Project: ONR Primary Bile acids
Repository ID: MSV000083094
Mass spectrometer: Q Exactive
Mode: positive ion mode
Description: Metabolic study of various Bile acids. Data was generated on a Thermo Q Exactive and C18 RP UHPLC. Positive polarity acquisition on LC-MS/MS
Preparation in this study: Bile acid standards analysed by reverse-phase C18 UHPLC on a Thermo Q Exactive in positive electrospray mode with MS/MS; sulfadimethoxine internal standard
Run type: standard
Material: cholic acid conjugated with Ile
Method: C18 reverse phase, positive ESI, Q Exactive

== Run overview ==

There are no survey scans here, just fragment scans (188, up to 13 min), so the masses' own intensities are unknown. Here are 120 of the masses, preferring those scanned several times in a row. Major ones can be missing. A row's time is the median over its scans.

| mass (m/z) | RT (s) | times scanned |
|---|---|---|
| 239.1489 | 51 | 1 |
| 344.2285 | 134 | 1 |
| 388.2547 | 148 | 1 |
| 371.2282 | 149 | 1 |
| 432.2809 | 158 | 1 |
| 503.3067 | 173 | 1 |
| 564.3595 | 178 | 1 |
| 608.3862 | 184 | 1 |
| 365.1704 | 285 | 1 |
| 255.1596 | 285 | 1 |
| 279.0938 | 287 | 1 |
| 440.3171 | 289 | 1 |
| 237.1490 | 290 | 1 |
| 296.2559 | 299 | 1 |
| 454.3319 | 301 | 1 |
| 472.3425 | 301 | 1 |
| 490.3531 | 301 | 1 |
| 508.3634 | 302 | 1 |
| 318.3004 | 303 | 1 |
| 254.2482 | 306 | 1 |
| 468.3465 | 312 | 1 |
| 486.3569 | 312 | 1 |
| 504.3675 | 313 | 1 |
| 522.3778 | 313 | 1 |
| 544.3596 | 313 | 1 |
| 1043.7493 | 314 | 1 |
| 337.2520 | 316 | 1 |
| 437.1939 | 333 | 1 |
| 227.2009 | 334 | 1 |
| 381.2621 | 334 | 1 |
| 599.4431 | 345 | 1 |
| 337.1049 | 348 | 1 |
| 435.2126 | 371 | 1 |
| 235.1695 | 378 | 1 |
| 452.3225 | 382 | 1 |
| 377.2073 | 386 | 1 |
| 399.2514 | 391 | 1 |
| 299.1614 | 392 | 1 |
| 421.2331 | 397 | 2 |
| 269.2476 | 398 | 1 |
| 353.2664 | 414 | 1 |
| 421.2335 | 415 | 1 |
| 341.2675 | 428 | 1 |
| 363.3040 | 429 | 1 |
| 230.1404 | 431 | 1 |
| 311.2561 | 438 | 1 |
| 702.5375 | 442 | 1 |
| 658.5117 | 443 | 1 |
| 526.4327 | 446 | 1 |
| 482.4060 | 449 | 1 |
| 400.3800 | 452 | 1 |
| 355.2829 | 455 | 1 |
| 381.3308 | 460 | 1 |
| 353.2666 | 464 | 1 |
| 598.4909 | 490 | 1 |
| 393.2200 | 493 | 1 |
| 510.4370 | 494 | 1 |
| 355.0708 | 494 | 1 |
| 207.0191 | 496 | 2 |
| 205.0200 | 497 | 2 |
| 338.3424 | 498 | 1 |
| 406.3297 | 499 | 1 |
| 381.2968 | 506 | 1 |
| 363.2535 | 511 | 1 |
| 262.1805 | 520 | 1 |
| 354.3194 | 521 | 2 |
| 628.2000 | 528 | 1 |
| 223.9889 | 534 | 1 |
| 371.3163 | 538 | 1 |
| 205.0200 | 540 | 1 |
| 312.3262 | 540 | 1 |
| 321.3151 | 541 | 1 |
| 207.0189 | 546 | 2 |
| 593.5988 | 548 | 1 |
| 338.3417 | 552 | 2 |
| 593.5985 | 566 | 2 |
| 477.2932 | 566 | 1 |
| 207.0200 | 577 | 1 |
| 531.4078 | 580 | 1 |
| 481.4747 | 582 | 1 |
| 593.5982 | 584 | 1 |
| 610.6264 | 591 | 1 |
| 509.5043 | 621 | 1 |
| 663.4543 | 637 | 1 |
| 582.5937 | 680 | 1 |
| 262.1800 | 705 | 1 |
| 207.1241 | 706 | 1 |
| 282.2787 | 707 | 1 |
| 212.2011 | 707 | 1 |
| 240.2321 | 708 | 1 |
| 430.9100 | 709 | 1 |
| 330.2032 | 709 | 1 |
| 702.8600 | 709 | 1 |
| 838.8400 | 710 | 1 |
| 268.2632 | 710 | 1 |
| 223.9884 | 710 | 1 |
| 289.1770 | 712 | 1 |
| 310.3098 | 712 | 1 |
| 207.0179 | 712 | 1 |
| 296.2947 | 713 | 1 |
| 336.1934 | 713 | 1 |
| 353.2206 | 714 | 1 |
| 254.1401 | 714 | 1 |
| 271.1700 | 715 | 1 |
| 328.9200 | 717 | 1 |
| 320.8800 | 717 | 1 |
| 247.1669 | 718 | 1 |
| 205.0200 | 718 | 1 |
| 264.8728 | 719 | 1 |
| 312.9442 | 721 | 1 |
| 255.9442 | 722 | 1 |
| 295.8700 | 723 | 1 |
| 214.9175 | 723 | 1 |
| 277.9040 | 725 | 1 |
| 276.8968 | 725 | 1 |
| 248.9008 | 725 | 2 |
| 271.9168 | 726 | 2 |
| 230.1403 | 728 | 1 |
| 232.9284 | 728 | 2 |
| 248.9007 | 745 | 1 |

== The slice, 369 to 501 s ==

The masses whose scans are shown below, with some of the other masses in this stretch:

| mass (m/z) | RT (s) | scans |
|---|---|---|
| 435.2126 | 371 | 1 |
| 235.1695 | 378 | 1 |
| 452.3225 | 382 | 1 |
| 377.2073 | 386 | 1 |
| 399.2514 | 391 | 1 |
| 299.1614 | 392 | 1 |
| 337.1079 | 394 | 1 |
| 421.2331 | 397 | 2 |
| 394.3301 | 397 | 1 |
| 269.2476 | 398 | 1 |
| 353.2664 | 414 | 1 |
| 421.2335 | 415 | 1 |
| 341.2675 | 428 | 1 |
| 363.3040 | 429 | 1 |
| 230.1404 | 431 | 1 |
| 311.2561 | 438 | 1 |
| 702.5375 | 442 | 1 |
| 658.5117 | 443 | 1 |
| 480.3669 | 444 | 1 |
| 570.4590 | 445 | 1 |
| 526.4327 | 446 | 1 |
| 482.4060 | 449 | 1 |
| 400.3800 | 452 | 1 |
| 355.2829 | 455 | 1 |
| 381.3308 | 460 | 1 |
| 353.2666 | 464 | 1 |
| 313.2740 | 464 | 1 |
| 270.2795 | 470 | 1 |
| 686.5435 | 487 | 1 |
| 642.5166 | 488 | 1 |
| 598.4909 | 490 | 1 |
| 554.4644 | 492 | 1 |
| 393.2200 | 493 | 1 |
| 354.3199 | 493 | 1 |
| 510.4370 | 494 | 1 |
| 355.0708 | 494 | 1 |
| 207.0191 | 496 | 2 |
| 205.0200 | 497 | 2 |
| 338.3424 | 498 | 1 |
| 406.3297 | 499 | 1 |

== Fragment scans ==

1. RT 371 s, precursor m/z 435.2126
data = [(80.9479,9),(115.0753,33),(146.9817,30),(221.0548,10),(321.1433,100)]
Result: C18H37NaO8P+; most likely C18H37O8P as [M+Na]+. No structure assigned.
Structure candidates for C18H37O8P [M+Na]+, most likely first:
  bis(2-butoxyethyl) 2-(4-oxobutoxy)ethyl phosphate, CCCCOCCOP(=O)(OCCOCCCC)OCCOCCCC=O 11%
  CCCCOCCOP(=O)(OCCOCCCC)OCCOC(=O)CCC (in silico) 8%
  CCCCOCCOP(=O)(OCCOCCCC)OCCOC(=O)C(C)C (in silico) 3%
  other 78%
Peak formulas, by exact mass:
  115.0753 C6H11O2+
  146.9817 C2H5NaO4P+
  221.0548 C6H15NaO5P+
  321.1433 C12H27NaO6P+

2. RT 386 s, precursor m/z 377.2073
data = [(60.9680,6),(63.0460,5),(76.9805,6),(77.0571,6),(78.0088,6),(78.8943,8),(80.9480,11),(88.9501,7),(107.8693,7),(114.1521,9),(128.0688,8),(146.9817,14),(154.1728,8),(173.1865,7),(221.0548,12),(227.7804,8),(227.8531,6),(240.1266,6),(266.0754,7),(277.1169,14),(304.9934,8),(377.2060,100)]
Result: Ion formula C16H35NaO6P+; adduct and structure open. A better scan would help confirm this.

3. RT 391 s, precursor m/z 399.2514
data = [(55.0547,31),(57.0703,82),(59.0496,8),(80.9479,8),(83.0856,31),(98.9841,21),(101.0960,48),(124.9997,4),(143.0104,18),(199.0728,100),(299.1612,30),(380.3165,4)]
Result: C18H39O7P, seen as [M+H]+; assigned to Tri(butoxyethyl)phosphate, CCCCOCCOP(=O)(OCCOCCCC)OCCOCCCC.
Structure candidates for C18H39O7P [M+H]+, most likely first:
  Tri(butoxyethyl)phosphate, CCCCOCCOP(=O)(OCCOCCCC)OCCOCCCC 97%
  other 3%
Peak formulas, by exact mass:
  55.0547 C4H7+
  57.0703 C4H9+ from *CCCC
  59.0496 C3H7O+
  83.0856 C6H11+
  98.9841 H4O4P+
  101.0960 C6H13O+ from *CCOCCCC
  124.9997 C2H6O4P+
  143.0104 C2H8O5P+
  199.0728 C6H16O5P+
  299.1612 C12H28O6P+ from *OP(=O)(OCCOCCCC)OCCOCCCC

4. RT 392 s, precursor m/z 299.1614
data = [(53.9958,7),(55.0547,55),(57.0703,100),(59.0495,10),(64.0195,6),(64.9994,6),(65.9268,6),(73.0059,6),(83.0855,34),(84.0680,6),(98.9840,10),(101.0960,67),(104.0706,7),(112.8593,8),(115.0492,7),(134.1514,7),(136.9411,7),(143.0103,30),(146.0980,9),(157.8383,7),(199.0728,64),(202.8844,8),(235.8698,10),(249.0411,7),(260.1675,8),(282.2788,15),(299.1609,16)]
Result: Tentative: Bis(2-butoxyethyl) hydrogen phosphate (C12H27O6P, [M+H]+), CCCCOCCOP(=O)(O)OCCOCCCC, or a close isomer.
Peak formulas, by exact mass:
  55.0547 C4H7+
  57.0703 C4H9+
  59.0495 C3H7O+
  83.0855 C6H11+
  98.9840 H4O4P+
  101.0960 C6H13O+
  143.0103 C2H8O5P+
  199.0728 C6H16O5P+
  299.1609 C12H28O6P+ (precursor)

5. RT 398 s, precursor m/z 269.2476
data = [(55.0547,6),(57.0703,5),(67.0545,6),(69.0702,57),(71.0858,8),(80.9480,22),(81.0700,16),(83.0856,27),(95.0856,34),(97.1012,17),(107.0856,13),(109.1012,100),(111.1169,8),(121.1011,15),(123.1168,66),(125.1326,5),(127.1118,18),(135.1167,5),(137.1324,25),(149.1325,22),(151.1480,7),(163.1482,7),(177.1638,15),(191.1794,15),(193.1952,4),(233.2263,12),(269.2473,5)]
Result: C17H33O2+; most likely C17H32O2 as [M+H]+. No structure assigned.
Structure candidates for C17H32O2 [M+H]+, most likely first:
  CC(O)CC1C(C)(O)CCC2C(C)(C)CCCC21C 16%
  other 84%
Peak formulas, by exact mass:
  55.0547 C4H7+
  57.0703 C4H9+
  67.0545 C5H7+
  69.0702 C5H9+
  71.0858 C5H11+
  81.0700 C6H9+
  83.0856 C6H11+
  95.0856 C7H11+
  97.1012 C7H13+
  107.0856 C8H11+
  109.1012 C8H13+
  111.1169 C8H15+
  121.1011 C9H13+
  123.1168 C9H15+
  125.1326 C9H17+
  127.1118 C8H15O+
  135.1167 C10H15+
  137.1324 C10H17+
  151.1480 C11H19+
  191.1794 C14H23+
  193.1952 C14H25+ loss of C3H8O2
  233.2263 C17H29+ loss of 2 H2O
  269.2473 C17H33O2+ (precursor)

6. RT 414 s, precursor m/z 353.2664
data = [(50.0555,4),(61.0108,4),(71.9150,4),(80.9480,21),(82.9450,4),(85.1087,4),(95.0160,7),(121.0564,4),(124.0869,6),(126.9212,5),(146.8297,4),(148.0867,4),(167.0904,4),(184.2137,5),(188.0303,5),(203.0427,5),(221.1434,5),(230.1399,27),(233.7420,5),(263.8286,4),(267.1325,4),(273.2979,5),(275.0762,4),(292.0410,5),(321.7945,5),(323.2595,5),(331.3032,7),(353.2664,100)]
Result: Mass differences fit HPO3 to 273.2979. No confident formula. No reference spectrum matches.

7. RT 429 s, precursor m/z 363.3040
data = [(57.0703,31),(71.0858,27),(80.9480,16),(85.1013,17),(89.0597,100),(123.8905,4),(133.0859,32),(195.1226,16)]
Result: Low-mass fragments fit 89.0597 C4H9O2+, 85.1013 C6H13+, 71.0858 C5H11+, 57.0703 C4H9+. No confident formula. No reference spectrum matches.

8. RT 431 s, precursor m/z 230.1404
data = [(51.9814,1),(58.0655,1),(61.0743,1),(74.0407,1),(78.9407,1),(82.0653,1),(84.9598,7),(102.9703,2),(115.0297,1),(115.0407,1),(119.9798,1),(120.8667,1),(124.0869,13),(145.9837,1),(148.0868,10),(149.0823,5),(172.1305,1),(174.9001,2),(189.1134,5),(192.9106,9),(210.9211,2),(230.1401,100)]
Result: Best ion formula, uncertain: C12H16N5+.
Peak formulas, by exact mass:
  58.0655 C3H8N+
  82.0653 C5H8N+
  124.0869 C6H10N3+
  148.0868 C8H10N3+ loss of C4H6N2
  149.0823 C7H9N4+ loss of C5H7N
  189.1134 C10H13N4+ loss of C2H3N
  230.1401 C12H16N5+ (precursor)

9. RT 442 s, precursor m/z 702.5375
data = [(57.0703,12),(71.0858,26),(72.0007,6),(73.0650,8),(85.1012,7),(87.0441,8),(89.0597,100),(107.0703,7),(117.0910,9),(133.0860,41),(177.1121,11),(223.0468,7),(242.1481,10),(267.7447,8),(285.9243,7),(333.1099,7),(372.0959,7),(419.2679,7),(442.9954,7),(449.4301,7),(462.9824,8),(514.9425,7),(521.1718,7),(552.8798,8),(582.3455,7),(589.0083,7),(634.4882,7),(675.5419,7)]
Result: [M+NH4]+ of C35H72O12; a weak lead is CCCCCCCCCCCCCOCCOCCOCCOCCOCCOCCOCCOCCOCCOCCOCCO or something close to it. Likely class: Organooxygen compounds.
Structure candidates for C35H72O12 [M+NH4]+, most likely first:
  CCCCCCCCCCCCCOCCOCCOCCOCCOCCOCCOCCOCCOCCOCCOCCO 14%
  other 86%
Peak formulas, by exact mass:
  57.0703 C4H9+
  71.0858 C5H11+
  73.0650 C4H9O+
  85.1012 C6H13+
  87.0441 C4H7O2+
  89.0597 C4H9O2+
  107.0703 C4H11O3+
  117.0910 C6H13O2+
  133.0860 C6H13O3+
  177.1121 C8H17O4+
  634.4882 C34H68NO9+

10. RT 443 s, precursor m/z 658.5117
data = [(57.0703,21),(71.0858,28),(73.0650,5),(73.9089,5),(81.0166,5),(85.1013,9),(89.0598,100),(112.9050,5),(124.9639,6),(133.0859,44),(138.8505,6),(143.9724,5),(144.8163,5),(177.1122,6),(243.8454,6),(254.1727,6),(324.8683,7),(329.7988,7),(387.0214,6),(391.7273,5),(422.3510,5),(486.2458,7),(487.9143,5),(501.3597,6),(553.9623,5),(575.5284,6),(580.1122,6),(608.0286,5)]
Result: Low-mass fragments fit 89.0598 C4H9O2+, 85.1013 C6H13+, 71.0858 C5H11+, 57.0703 C4H9+. No confident formula. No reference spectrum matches.

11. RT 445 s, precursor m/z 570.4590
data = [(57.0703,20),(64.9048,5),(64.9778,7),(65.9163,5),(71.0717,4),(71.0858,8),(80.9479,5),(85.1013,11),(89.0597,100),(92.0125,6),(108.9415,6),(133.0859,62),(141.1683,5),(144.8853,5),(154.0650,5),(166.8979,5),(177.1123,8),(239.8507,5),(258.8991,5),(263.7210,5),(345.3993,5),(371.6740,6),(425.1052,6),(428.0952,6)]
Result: [M+NH4]+ of C29H60O9; a weak lead is CCCCCCCCCCCCCOCCOCCOCCOCCOCCOCCOCCOCCO or something close to it. Likely class: Organooxygen compounds.
Peak formulas, by exact mass:
  57.0703 C4H9+
  71.0858 C5H11+
  85.1013 C6H13+
  89.0597 C4H9O2+
  133.0859 C6H13O3+
  154.0650 C11H8N+
  177.1123 C8H17O4+

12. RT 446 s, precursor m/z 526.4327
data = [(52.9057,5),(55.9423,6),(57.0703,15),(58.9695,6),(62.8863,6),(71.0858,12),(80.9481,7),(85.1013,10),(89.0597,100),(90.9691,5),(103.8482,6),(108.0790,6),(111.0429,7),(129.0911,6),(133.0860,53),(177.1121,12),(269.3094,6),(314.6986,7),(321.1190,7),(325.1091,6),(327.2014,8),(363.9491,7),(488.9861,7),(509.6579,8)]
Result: [M+NH4]+ of C27H56O8; a weak lead is CCCCCCCCCCCCCOCCOCCOCCOCCOCCOCCOCCO or something close to it. Likely class: Organooxygen compounds.
Peak formulas, by exact mass:
  57.0703 C4H9+
  71.0858 C5H11+
  85.1013 C6H13+
  111.0429 C6H7O2+
  129.0911 C7H13O2+
  327.2014 C14H31O8+

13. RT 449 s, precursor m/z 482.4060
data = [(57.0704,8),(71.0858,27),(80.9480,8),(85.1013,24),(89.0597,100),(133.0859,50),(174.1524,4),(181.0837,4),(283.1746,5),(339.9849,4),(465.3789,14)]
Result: C25H56NO7+; most likely C25H52O7 as [M+NH4]+. No structure assigned.
Structure candidates for C25H52O7 [M+NH4]+, most likely first:
  CCCCCCCCCCCCCOCCOCCOCCOCCOCCOCCO 48%
  other 52%
Peak formulas, by exact mass:
  57.0704 C4H9+
  71.0858 C5H11+
  85.1013 C6H13+
  283.1746 C12H27O7+
  465.3789 C25H53O7+ loss of NH3

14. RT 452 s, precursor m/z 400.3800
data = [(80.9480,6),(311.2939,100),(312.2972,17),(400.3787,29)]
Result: Ion formula C24H50NO3+; adduct and structure open. A better scan would help confirm this.
Structure candidates for C24H50NO3 [M]+, most likely first:
  2-hydroxyethyl-dimethyl-(2-octadecanoyloxyethyl)azanium, CCCCCCCCCCCCCCCCCC(=O)OCC[N+](C)(C)CCO 38%
  other 62%
Peak formulas, by exact mass:
  311.2939 C20H39O2+ loss of C4H11NO
  400.3787 C24H50NO3+ (precursor)

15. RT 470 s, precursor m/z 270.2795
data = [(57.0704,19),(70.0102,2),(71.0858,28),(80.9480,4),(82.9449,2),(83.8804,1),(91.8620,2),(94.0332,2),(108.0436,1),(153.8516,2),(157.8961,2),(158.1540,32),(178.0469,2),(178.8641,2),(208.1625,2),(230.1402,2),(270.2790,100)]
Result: C17H36NO+; most likely C17H35NO as [M+H]+. No structure assigned. A better scan would help confirm this.
Structure candidates for C17H35NO [M+H]+, most likely first:
  N,N-bis(2-ethylhexyl)formamide, CCCCC(CC)CN(C=O)CC(CC)CCCC 22%
  N-octylnonanamide, CCCCCCCCNC(=O)CCCCCCCC 6%
  N,N-dioctylformamide, CCCCCCCCN(C=O)CCCCCCCC 4%
  other 68%
Peak formulas, by exact mass:
  57.0704 C4H9+
  71.0858 C5H11+
  158.1540 C9H20NO+
  270.2790 C17H36NO+ (precursor)

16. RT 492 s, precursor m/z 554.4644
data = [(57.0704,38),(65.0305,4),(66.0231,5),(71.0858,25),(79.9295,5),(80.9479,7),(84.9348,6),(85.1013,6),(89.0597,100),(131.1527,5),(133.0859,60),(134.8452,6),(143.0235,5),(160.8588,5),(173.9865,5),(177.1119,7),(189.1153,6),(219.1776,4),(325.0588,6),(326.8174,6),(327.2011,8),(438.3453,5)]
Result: [M+NH4]+ of C29H60O8; a weak lead is CCCCCCCCCCCCCCCOCCOCCOCCOCCOCCOCCOCCO or something close to it. Likely class: Organooxygen compounds.
Peak formulas, by exact mass:
  57.0704 C4H9+
  71.0858 C5H11+
  85.1013 C6H13+
  327.2011 C14H31O8+
  438.3453 C22H48NO7+

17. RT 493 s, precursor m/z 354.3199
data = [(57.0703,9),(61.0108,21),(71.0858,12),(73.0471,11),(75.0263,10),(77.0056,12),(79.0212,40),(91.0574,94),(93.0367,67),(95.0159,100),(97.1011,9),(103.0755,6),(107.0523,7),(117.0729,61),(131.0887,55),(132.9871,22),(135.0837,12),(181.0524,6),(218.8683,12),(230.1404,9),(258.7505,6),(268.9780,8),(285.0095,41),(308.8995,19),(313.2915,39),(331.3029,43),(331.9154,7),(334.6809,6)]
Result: Low-mass fragments fit 97.1011 C7H13+, 71.0858 C5H11+, 57.0703 C4H9+. No confident formula. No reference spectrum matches.

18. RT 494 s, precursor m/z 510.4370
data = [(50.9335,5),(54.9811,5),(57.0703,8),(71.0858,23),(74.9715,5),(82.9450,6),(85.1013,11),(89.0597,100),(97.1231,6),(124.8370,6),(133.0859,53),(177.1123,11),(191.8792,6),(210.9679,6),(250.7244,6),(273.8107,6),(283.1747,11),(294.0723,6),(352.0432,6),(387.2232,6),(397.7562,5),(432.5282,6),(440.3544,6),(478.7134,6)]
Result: [M+NH4]+ of C27H56O7; a weak lead is CCCCCCCCCCCCCCCOCCOCCOCCOCCOCCOCCO or something close to it. Likely class: Organooxygen compounds.
Peak formulas, by exact mass:
  57.0703 C4H9+
  71.0858 C5H11+
  85.1013 C6H13+
  283.1747 C12H27O7+

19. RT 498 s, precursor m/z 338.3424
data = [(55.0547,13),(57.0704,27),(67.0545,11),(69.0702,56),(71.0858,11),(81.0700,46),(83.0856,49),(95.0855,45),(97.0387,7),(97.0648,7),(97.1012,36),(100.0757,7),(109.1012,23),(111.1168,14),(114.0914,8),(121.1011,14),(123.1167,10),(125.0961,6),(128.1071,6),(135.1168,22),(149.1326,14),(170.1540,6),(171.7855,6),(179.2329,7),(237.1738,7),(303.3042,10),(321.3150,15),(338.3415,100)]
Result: Level 3: C22H43NO | [M+H]+ | FA 22:1 amide or isomer. The chain is known only by its carbons and double bonds.
Peak formulas, by exact mass:
  55.0547 C4H7+
  57.0704 C4H9+
  67.0545 C5H7+
  69.0702 C5H9+
  71.0858 C5H11+
  81.0700 C6H9+
  83.0856 C6H11+
  95.0855 C7H11+
  97.0648 C6H9O+
  97.1012 C7H13+
  100.0757 C5H10NO+
  109.1012 C8H13+
  111.1168 C8H15+
  114.0914 C6H12NO+
  121.1011 C9H13+
  123.1167 C9H15+
  125.0961 C8H13O+
  128.1071 C7H14NO+
  135.1168 C10H15+
  149.1326 C11H17+
  170.1540 C10H20NO+
  303.3042 C22H39+ loss of H2O + NH3
  321.3150 C22H41O+ loss of NH3
  338.3415 C22H44NO+ (precursor)

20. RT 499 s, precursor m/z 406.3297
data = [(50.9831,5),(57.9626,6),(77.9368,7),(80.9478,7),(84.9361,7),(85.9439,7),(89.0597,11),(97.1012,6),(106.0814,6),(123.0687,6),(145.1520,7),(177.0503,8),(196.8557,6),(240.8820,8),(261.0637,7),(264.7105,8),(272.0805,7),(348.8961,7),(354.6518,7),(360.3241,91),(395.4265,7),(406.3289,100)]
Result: Ion formula C23H45NNaO3+; adduct and structure open. This ion alone may not settle the call.
Peak formulas, by exact mass:
  50.9831 CNaO+
  97.1012 C7H13+
  360.3241 C22H43NNaO+ loss of CH2O2
  406.3289 C23H45NNaO3+ (precursor)

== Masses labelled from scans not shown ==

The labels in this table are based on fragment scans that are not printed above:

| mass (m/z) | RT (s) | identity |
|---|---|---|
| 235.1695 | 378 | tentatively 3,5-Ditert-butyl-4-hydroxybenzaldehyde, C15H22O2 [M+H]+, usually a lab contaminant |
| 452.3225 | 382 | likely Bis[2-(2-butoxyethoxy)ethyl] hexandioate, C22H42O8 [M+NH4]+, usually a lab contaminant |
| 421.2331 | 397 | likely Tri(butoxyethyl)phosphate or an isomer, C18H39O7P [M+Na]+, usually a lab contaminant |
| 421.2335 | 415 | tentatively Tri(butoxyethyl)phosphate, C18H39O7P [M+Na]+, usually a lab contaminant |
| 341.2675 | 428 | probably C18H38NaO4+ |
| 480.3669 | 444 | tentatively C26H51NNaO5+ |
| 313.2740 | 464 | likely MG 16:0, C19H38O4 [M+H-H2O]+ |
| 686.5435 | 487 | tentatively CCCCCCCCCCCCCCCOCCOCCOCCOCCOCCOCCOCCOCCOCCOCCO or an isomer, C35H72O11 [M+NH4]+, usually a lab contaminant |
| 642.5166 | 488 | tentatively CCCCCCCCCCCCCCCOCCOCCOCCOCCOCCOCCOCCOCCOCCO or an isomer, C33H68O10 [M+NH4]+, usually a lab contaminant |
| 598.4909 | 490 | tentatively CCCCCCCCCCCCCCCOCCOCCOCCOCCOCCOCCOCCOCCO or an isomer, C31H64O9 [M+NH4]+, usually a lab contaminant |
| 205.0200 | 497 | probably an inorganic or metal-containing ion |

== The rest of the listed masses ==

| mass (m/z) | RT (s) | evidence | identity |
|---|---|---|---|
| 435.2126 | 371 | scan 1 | probably C18H37O8P [M+Na]+ |
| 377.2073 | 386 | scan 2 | probably C16H35NaO6P+ |
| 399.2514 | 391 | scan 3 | Tri(butoxyethyl)phosphate, C18H39O7P [M+H]+, usually a lab contaminant |
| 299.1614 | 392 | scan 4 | tentatively Bis(2-butoxyethyl) hydrogen phosphate or an isomer, C12H27O6P [M+H]+, usually a lab contaminant |
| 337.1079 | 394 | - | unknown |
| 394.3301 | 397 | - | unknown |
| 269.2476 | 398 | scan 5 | probably C17H32O2 [M+H]+ |
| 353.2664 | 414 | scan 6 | unknown |
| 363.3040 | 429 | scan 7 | unknown |
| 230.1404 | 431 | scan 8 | tentatively C12H16N5+ |
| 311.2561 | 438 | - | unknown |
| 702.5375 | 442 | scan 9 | tentatively CCCCCCCCCCCCCOCCOCCOCCOCCOCCOCCOCCOCCOCCOCCOCCO or an isomer, C35H72O12 [M+NH4]+, usually a lab contaminant |
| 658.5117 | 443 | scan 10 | unknown |
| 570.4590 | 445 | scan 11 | tentatively CCCCCCCCCCCCCOCCOCCOCCOCCOCCOCCOCCOCCO or an isomer, C29H60O9 [M+NH4]+, usually a lab contaminant |
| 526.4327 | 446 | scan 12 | tentatively CCCCCCCCCCCCCOCCOCCOCCOCCOCCOCCOCCO or an isomer, C27H56O8 [M+NH4]+, usually a lab contaminant |
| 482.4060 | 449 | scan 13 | probably C25H52O7 [M+NH4]+ |
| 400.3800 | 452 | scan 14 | probably C24H50NO3+ |
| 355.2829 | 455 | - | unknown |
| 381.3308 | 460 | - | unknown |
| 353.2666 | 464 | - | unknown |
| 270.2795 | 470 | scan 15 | probably C17H35NO [M+H]+ |
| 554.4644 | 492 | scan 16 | tentatively CCCCCCCCCCCCCCCOCCOCCOCCOCCOCCOCCOCCO or an isomer, C29H60O8 [M+NH4]+, usually a lab contaminant |
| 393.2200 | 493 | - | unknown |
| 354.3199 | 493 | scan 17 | unknown |
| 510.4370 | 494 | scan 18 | tentatively CCCCCCCCCCCCCCCOCCOCCOCCOCCOCCOCCO or an isomer, C27H56O7 [M+NH4]+, usually a lab contaminant |
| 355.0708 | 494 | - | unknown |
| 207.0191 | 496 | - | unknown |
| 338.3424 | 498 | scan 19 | tentatively FA 22:1 amide or an isomer, C22H43NO [M+H]+, usually a lab contaminant |
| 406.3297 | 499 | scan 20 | probably C23H45NNaO3+ |